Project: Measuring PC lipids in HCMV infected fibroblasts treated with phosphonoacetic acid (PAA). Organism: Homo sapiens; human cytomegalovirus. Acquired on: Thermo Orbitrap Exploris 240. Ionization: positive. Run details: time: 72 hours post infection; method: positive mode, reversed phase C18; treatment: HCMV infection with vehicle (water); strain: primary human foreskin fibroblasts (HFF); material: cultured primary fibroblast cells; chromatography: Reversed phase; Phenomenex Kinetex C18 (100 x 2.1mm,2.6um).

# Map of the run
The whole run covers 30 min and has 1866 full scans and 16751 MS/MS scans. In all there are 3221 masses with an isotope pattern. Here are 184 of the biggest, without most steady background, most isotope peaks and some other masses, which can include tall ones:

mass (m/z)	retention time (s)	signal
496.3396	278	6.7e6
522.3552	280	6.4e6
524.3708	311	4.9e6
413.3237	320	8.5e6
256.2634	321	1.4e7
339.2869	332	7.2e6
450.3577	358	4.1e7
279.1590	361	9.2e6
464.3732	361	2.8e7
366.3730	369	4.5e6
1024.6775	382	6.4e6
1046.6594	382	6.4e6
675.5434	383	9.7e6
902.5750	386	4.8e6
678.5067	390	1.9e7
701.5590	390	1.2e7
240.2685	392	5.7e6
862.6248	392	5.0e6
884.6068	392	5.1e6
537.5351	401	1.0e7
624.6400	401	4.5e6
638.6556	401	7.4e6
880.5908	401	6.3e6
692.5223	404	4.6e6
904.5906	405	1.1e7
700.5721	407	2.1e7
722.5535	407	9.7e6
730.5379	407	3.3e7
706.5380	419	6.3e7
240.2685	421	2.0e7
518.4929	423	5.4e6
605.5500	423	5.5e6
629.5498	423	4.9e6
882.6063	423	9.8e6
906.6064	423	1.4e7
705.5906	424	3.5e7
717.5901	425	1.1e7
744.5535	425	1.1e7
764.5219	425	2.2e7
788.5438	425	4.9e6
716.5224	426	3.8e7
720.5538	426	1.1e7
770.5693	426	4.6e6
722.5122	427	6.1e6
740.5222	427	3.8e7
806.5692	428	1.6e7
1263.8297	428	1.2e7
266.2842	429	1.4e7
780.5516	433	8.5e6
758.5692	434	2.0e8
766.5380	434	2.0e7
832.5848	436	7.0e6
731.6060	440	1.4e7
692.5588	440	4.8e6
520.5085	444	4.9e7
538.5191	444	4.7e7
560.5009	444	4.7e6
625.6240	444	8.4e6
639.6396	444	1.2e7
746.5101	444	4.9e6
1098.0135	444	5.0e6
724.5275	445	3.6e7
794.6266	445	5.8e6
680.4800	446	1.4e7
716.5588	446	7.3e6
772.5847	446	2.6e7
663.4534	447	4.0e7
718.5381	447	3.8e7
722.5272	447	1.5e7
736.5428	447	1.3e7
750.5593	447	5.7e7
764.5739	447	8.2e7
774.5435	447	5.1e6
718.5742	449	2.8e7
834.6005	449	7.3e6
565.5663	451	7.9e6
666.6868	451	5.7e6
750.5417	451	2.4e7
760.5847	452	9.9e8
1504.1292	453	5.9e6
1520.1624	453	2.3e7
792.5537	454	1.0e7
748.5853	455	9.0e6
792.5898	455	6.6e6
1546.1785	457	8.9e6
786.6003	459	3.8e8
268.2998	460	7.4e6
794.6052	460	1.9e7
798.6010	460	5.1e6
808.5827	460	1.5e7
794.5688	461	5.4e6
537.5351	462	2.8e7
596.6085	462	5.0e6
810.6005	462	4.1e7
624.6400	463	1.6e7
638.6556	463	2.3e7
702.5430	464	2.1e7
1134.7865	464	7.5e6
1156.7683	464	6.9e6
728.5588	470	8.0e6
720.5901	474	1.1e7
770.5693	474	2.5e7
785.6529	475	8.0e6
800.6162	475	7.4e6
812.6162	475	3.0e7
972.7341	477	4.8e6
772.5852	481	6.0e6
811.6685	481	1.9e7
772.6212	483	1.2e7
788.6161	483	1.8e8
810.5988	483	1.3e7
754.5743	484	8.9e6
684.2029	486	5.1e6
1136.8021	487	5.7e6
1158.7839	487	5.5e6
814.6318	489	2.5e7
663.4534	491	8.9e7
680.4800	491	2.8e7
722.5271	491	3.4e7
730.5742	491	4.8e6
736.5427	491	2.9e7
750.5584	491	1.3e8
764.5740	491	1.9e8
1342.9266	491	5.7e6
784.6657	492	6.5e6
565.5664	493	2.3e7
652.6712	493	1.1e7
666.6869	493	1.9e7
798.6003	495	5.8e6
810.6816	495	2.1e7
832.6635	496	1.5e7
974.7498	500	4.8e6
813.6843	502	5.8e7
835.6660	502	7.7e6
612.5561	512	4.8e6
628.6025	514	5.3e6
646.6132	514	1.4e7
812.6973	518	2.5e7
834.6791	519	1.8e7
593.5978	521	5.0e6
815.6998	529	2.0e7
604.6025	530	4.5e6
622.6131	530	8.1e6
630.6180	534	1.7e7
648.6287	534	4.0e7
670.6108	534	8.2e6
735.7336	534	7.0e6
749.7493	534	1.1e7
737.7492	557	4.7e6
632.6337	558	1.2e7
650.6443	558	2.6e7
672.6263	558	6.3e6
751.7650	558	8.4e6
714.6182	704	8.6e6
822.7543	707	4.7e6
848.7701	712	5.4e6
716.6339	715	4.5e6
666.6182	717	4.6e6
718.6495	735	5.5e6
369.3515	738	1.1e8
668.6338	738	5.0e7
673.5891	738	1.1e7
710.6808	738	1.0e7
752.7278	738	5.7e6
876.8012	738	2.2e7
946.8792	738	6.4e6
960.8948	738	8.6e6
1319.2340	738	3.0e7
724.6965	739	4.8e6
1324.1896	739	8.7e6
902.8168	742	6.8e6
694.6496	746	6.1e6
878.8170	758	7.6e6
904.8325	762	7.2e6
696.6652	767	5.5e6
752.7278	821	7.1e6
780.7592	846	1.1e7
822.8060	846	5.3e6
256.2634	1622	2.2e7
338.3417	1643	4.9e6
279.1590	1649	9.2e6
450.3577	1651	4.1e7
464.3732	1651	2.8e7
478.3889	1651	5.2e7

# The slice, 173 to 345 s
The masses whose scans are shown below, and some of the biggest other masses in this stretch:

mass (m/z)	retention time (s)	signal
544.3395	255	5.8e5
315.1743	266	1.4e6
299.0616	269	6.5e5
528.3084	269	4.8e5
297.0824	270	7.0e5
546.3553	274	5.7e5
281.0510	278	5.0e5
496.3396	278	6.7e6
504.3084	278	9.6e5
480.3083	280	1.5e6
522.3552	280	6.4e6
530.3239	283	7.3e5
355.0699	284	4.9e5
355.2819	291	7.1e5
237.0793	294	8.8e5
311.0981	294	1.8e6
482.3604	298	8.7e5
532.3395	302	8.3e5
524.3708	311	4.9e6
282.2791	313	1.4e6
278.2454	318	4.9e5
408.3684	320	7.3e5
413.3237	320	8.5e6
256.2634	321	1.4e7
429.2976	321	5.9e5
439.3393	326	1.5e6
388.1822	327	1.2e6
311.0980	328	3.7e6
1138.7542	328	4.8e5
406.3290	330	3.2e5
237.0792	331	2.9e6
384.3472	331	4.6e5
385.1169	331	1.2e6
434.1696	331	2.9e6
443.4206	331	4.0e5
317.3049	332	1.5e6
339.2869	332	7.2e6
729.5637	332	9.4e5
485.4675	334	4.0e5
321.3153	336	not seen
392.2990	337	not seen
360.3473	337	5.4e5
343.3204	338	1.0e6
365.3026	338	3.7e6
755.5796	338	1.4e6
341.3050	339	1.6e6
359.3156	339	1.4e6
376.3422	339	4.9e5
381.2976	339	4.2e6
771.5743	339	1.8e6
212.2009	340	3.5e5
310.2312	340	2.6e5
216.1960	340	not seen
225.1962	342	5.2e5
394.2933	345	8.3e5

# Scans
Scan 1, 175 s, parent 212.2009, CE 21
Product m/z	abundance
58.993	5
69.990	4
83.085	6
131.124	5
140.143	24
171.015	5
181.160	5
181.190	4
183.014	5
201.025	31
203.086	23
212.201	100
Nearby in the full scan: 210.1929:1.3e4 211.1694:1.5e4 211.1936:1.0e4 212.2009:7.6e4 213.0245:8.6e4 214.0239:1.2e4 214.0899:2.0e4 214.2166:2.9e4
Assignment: Tentative composition C13H26NO+.

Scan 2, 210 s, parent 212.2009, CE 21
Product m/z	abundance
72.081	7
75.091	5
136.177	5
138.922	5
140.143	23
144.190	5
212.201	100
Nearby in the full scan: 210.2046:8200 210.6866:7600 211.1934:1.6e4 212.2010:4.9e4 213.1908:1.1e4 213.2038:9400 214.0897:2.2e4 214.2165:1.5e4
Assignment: The ion is C13H26NO+. (p = 0.90).
Peak formulas, by exact mass: m/z 212.201 C13H26NO+ (precursor); m/z 140.143 C9H18N+ loss of C4H8O; m/z 72.081 C4H10N+

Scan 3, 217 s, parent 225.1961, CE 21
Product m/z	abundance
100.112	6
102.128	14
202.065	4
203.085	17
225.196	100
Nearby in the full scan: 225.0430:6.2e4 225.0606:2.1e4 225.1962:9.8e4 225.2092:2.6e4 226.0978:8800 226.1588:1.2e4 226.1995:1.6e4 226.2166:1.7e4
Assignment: Tentative composition C13H25N2O+. The spectrum may be mixed.

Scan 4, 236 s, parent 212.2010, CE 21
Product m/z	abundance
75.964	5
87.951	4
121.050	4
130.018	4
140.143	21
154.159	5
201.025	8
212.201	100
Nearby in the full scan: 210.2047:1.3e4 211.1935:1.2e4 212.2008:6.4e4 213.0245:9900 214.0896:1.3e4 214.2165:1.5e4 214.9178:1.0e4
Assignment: The ion is C13H26NO+. (p = 0.98).
Peak formulas, by exact mass: m/z 212.201 C13H26NO+ (precursor); m/z 154.159 C10H20N+ loss of C3H6O; m/z 140.143 C9H18N+ loss of C4H8O

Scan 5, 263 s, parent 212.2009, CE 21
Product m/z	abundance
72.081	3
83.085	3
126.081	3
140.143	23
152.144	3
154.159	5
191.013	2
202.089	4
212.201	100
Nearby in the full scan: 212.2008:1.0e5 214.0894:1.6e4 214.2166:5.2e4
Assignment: The ion is C13H26NO+. (p = 0.95).
Peak formulas, by exact mass: m/z 212.201 C13H26NO+ (precursor); m/z 154.159 C10H20N+ loss of C3H6O; m/z 152.144 C10H18N+ loss of C3H8O; m/z 140.143 C9H18N+ loss of C4H8O; m/z 83.085 C6H11+; m/z 72.081 C4H10N+

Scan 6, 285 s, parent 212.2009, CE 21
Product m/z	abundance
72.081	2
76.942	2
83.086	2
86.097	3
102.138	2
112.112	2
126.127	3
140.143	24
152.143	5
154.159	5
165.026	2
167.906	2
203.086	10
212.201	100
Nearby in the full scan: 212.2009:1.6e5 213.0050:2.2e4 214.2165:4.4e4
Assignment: The ion is C13H26NO+. (p = 0.99).
Peak formulas, by exact mass: m/z 212.201 C13H26NO+ (precursor); m/z 154.159 C10H20N+ loss of C3H6O; m/z 152.143 C10H18N+ loss of C3H8O; m/z 140.143 C9H18N+ loss of C4H8O; m/z 126.127 C8H16N+ loss of C5H10O; m/z 112.112 C7H14N+; m/z 86.097 C5H12N+; m/z 83.086 C6H11+; m/z 72.081 C4H10N+

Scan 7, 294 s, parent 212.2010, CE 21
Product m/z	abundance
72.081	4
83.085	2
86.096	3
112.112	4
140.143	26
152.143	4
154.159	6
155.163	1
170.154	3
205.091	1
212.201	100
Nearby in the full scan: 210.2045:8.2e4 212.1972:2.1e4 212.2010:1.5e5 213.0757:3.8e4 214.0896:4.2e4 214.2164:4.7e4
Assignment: The ion is C13H26NO+. (p = 0.99).
Peak formulas, by exact mass: m/z 212.201 C13H26NO+ (precursor); m/z 170.154 C10H20NO+ loss of C3H6; m/z 154.159 C10H20N+ loss of C3H6O; m/z 152.143 C10H18N+ loss of C3H8O; m/z 140.143 C9H18N+ loss of C4H8O; m/z 112.112 C7H14N+; m/z 86.096 C5H12N+; m/z 83.085 C6H11+; m/z 72.081 C4H10N+

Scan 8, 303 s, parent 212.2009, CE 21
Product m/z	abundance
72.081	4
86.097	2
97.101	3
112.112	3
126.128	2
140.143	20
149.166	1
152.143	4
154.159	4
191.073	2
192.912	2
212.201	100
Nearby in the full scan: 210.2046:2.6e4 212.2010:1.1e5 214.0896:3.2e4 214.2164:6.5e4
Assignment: The ion is C13H26NO+. (p = 0.99).
Peak formulas, by exact mass: m/z 212.201 C13H26NO+ (precursor); m/z 154.159 C10H20N+ loss of C3H6O; m/z 152.143 C10H18N+ loss of C3H8O; m/z 140.143 C9H18N+ loss of C4H8O; m/z 126.128 C8H16N+ loss of C5H10O; m/z 112.112 C7H14N+; m/z 97.101 C7H13+; m/z 86.097 C5H12N+; m/z 72.081 C4H10N+

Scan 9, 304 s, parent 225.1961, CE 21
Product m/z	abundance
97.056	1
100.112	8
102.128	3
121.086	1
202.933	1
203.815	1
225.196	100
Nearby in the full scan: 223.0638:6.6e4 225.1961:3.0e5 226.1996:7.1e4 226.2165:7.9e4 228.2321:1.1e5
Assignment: [M+H]+ of C13H24N2O; best candidate, uncertain: Dicyclohexylurea, O=C(NC1CCCCC1)NC1CCCCC1. (p = 0.52).
Candidates for C13H24N2O [M+H]+, with the chance of each: Dicyclohexylurea, O=C(NC1CCCCC1)NC1CCCCC1 (52%); something else (48%)
Peak formulas, by exact mass: m/z 225.196 C13H25N2O+ (precursor); m/z 102.128 C6H16N+; m/z 100.112 C6H14N+

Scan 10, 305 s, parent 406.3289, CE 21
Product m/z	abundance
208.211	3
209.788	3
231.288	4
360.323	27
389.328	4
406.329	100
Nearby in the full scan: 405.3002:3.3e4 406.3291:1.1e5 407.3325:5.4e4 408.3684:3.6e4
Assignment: Tentative composition C23H45NNaO3+. A better scan would help confirm this. (p = 0.70).
Peak formulas, by exact mass: m/z 406.329 C23H45NNaO3+ (precursor); m/z 360.323 C22H43NNaO+ loss of CH2O2

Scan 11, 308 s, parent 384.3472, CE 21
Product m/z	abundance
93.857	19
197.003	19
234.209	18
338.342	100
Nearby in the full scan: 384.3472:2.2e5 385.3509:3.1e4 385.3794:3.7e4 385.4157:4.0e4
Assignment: The ion is C23H46NO3+. (p = 0.98).
Peak formulas, by exact mass: m/z 338.342 C22H44NO+ loss of CH2O2

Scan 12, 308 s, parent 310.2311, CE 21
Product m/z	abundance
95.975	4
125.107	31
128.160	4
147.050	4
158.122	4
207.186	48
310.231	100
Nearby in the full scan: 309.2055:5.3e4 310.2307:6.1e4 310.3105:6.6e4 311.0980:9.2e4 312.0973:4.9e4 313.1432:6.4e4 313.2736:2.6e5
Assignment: Tentative composition C17H32N3S+. (p = 0.51) The spectrum may be mixed.
Candidates for C17H31N3S [M+H]+, with the chance of each: N,N'-dicyclohexylthiomorpholine-4-carboximidamide, C1CCC(N=C(NC2CCCCC2)N2CCSCC2)CC1 (20%); something else (80%)
Peak formulas, by exact mass: m/z 310.231 C17H32N3S+ (precursor); m/z 207.186 C13H23N2+; m/z 125.107 C7H13N2+

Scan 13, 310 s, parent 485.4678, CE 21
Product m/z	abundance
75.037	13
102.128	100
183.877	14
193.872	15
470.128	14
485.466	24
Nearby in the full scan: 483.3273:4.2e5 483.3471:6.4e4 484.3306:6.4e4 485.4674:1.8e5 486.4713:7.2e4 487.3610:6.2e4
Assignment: Tentative composition C29H61N2O3+. A better scan would help confirm this. (p = 0.70).
Peak formulas, by exact mass: m/z 485.466 C29H61N2O3+ (precursor); m/z 102.128 C6H16N+

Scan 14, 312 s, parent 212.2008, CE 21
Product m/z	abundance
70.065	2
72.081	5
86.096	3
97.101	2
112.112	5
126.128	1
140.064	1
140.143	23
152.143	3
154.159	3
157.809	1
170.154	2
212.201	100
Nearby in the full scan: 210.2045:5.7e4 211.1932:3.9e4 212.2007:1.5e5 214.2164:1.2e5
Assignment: The ion is C13H26NO+. (p = 0.99).
Peak formulas, by exact mass: m/z 212.201 C13H26NO+ (precursor); m/z 170.154 C10H20NO+ loss of C3H6; m/z 154.159 C10H20N+ loss of C3H6O; m/z 152.143 C10H18N+ loss of C3H8O; m/z 140.143 C9H18N+ loss of C4H8O; m/z 126.128 C8H16N+ loss of C5H10O; m/z 112.112 C7H14N+; m/z 97.101 C7H13+; m/z 86.096 C5H12N+; m/z 72.081 C4H10N+; m/z 70.065 C4H8N+

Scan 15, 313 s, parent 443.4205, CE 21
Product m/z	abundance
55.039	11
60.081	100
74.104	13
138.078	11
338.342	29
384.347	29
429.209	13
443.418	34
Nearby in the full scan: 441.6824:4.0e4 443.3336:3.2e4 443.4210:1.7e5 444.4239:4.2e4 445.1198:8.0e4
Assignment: The ion is C26H55N2O3+. (p = 0.96).
Peak formulas, by exact mass: m/z 443.418 C26H55N2O3+ (precursor); m/z 384.347 C23H46NO3+ loss of C3H9N; m/z 338.342 C22H44NO+; m/z 60.081 C3H10N+

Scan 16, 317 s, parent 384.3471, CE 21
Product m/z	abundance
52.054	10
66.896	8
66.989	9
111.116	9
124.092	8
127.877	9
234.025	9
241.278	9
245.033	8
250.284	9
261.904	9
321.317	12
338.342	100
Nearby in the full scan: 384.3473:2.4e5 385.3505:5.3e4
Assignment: The ion is C23H46NO3+. (p = 0.93).
Peak formulas, by exact mass: m/z 338.342 C22H44NO+ loss of CH2O2; m/z 111.116 C8H15+

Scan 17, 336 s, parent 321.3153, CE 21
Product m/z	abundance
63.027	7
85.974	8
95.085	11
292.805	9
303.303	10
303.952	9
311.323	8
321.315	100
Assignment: Tentative composition C22H41O+.

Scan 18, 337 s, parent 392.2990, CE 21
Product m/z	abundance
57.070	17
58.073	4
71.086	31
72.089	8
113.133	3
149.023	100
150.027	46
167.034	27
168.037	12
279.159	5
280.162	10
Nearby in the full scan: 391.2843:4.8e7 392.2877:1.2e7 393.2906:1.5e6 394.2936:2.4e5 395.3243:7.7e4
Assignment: No confident match or formula.

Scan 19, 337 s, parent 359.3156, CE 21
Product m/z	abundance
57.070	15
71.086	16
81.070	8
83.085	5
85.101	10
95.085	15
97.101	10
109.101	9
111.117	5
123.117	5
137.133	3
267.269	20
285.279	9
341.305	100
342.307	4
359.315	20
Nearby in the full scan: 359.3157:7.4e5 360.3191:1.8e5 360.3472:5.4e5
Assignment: C21H42O4, seen as [M+H]+: MG 18:0. Belongs to monoacylglycerol.
Peak formulas, by exact mass: m/z 359.315 C21H43O4+ (precursor); m/z 341.305 C21H41O3+ loss of H2O; m/z 285.279 C18H37O2+ loss of C3H6O2; m/z 267.269 C18H35O+ loss of C3H8O3; m/z 137.133 C10H17+; m/z 123.117 C9H15+; m/z 111.117 C8H15+; m/z 109.101 C8H13+; m/z 97.101 C7H13+; m/z 95.085 C7H11+; m/z 85.101 C6H13+; m/z 83.085 C6H11+; m/z 81.070 C6H9+; m/z 71.086 C5H11+; m/z 57.070 C4H9+

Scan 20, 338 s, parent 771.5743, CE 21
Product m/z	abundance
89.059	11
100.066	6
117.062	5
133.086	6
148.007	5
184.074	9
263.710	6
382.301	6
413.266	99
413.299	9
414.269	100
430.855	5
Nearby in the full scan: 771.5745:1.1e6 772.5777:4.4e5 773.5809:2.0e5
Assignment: Not annotated.

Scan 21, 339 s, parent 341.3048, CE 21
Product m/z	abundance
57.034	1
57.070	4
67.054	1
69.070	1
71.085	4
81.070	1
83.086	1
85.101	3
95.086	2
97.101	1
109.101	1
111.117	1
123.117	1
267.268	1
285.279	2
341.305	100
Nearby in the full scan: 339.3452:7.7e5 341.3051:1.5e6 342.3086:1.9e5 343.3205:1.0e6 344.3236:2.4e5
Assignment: Comes out with scan 19, and the two masses fit one molecule, C21H42O4, as [M+H]+ there and [M+H-H2O]+ here. That would make the ion C21H41O3+.
Peak formulas, by exact mass: m/z 341.305 C21H41O3+ (precursor); m/z 285.279 C18H37O2+ loss of C3H4O; m/z 267.268 C18H35O+ loss of C3H6O2; m/z 123.117 C9H15+; m/z 111.117 C8H15+; m/z 109.101 C8H13+; m/z 97.101 C7H13+; m/z 95.086 C7H11+; m/z 85.101 C6H13+; m/z 83.086 C6H11+; m/z 81.070 C6H9+; m/z 71.085 C5H11+; m/z 69.070 C5H9+; m/z 67.054 C5H7+; m/z 57.070 C4H9+; m/z 57.034 C3H5O+

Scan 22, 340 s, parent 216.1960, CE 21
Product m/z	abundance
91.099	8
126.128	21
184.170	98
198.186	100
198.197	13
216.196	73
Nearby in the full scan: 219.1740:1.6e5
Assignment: Ion C12H26NO2+, likely [M+H]+ of C12H25NO2; structure open. (p = 0.91).
Peak formulas, by exact mass: m/z 216.196 C12H26NO2+ (precursor); m/z 198.186 C12H24NO+ loss of H2O; m/z 184.170 C11H22NO+ loss of CH4O; m/z 126.128 C8H16N+ loss of C4H10O2

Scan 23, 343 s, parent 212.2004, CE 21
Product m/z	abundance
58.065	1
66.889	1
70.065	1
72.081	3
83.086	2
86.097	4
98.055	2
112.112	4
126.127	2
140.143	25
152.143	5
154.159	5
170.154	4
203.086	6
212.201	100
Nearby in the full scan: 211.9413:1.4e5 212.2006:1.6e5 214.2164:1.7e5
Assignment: The ion is C13H26NO+. (p = 0.99).
Peak formulas, by exact mass: m/z 212.201 C13H26NO+ (precursor); m/z 170.154 C10H20NO+ loss of C3H6; m/z 154.159 C10H20N+ loss of C3H6O; m/z 152.143 C10H18N+ loss of C3H8O; m/z 140.143 C9H18N+ loss of C4H8O; m/z 126.127 C8H16N+ loss of C5H10O; m/z 112.112 C7H14N+; m/z 86.097 C5H12N+; m/z 83.086 C6H11+; m/z 72.081 C4H10N+; m/z 70.065 C4H8N+; m/z 58.065 C3H8N+

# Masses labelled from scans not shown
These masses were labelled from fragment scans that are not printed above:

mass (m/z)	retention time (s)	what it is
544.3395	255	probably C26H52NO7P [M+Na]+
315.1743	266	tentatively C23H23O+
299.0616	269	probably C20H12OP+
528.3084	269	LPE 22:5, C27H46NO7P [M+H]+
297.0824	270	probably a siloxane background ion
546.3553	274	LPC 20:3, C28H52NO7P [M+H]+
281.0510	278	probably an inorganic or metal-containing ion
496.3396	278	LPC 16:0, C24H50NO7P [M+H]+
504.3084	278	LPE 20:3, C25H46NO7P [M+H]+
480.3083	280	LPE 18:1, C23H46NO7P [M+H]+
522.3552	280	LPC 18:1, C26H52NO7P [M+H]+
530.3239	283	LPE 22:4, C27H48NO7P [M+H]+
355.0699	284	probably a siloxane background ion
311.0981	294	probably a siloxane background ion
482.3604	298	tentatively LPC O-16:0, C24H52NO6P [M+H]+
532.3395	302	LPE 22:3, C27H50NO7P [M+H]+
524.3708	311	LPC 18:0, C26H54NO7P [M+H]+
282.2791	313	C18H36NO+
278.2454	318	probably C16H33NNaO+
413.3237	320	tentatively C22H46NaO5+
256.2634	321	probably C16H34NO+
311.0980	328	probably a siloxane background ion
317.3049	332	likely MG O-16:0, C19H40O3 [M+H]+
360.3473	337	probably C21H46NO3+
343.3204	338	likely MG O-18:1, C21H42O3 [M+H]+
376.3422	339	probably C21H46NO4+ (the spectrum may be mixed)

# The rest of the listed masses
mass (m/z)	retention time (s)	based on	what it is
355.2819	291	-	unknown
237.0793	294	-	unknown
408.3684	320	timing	probably [M+NH4]+ of the molecule that gives 413.3237 (tentatively C22H46O5)
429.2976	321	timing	probably [M+K]+ of the molecule that gives 413.3237 (tentatively C22H46O5)
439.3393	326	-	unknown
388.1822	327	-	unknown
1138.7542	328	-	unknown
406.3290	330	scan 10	tentatively C23H45NNaO3+
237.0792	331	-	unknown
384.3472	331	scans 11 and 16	C23H46NO3+
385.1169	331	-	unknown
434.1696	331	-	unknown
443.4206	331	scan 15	C26H55N2O3+
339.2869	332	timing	probably [M+Na]+ of the molecule that gives 317.3049 (likely MG O-16:0)
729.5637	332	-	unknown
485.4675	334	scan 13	tentatively C29H61N2O3+
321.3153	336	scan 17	tentatively C22H41O+ (not in the survey scan, so doubtful)
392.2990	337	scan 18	unknown
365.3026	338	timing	probably [M+Na]+ of the molecule that gives 343.3204 (likely MG O-18:1)
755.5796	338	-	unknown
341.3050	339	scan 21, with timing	probably [M+H-H2O]+ of the molecule that gives 359.3156 (putatively MG 18:0)
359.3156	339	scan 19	putatively MG 18:0, C21H42O4 [M+H]+
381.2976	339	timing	probably [M+Na]+ of the molecule that gives 359.3156 (putatively MG 18:0)
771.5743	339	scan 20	unknown
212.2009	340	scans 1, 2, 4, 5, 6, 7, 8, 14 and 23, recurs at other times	tentatively C13H26NO+ (perhaps background, or a peak's tail)
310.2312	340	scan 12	tentatively C17H32N3S+ (the spectrum may be mixed)
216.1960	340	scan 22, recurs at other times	probably C12H25NO2 [M+H]+ (not in the survey scan, so doubtful) (perhaps background, or a peak's tail)
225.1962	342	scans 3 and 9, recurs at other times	tentatively Dicyclohexylurea, C13H24N2O [M+H]+, usually a lab contaminant (perhaps background, or a peak's tail)
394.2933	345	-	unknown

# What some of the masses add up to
- At 320 s, 3 masses probably come from one molecule, C22H46O5: 413.3237 [M+Na]+, 408.3684 [M+NH4]+ and 429.2976 [M+K]+.
- At 332 s, 2 masses probably come from one molecule, likely MG O-16:0 (C19H40O3): 317.3049 [M+H]+ and 339.2869 [M+Na]+.
- At 338 s, 2 masses probably come from one molecule, likely MG O-18:1 (C21H42O3): 343.3204 [M+H]+ and 365.3026 [M+Na]+.
- At 339 s, 3 masses probably come from one molecule, putatively MG 18:0 (C21H42O4): 359.3156 [M+H]+, 381.2976 [M+Na]+ and 341.3050 [M+H-H2O]+.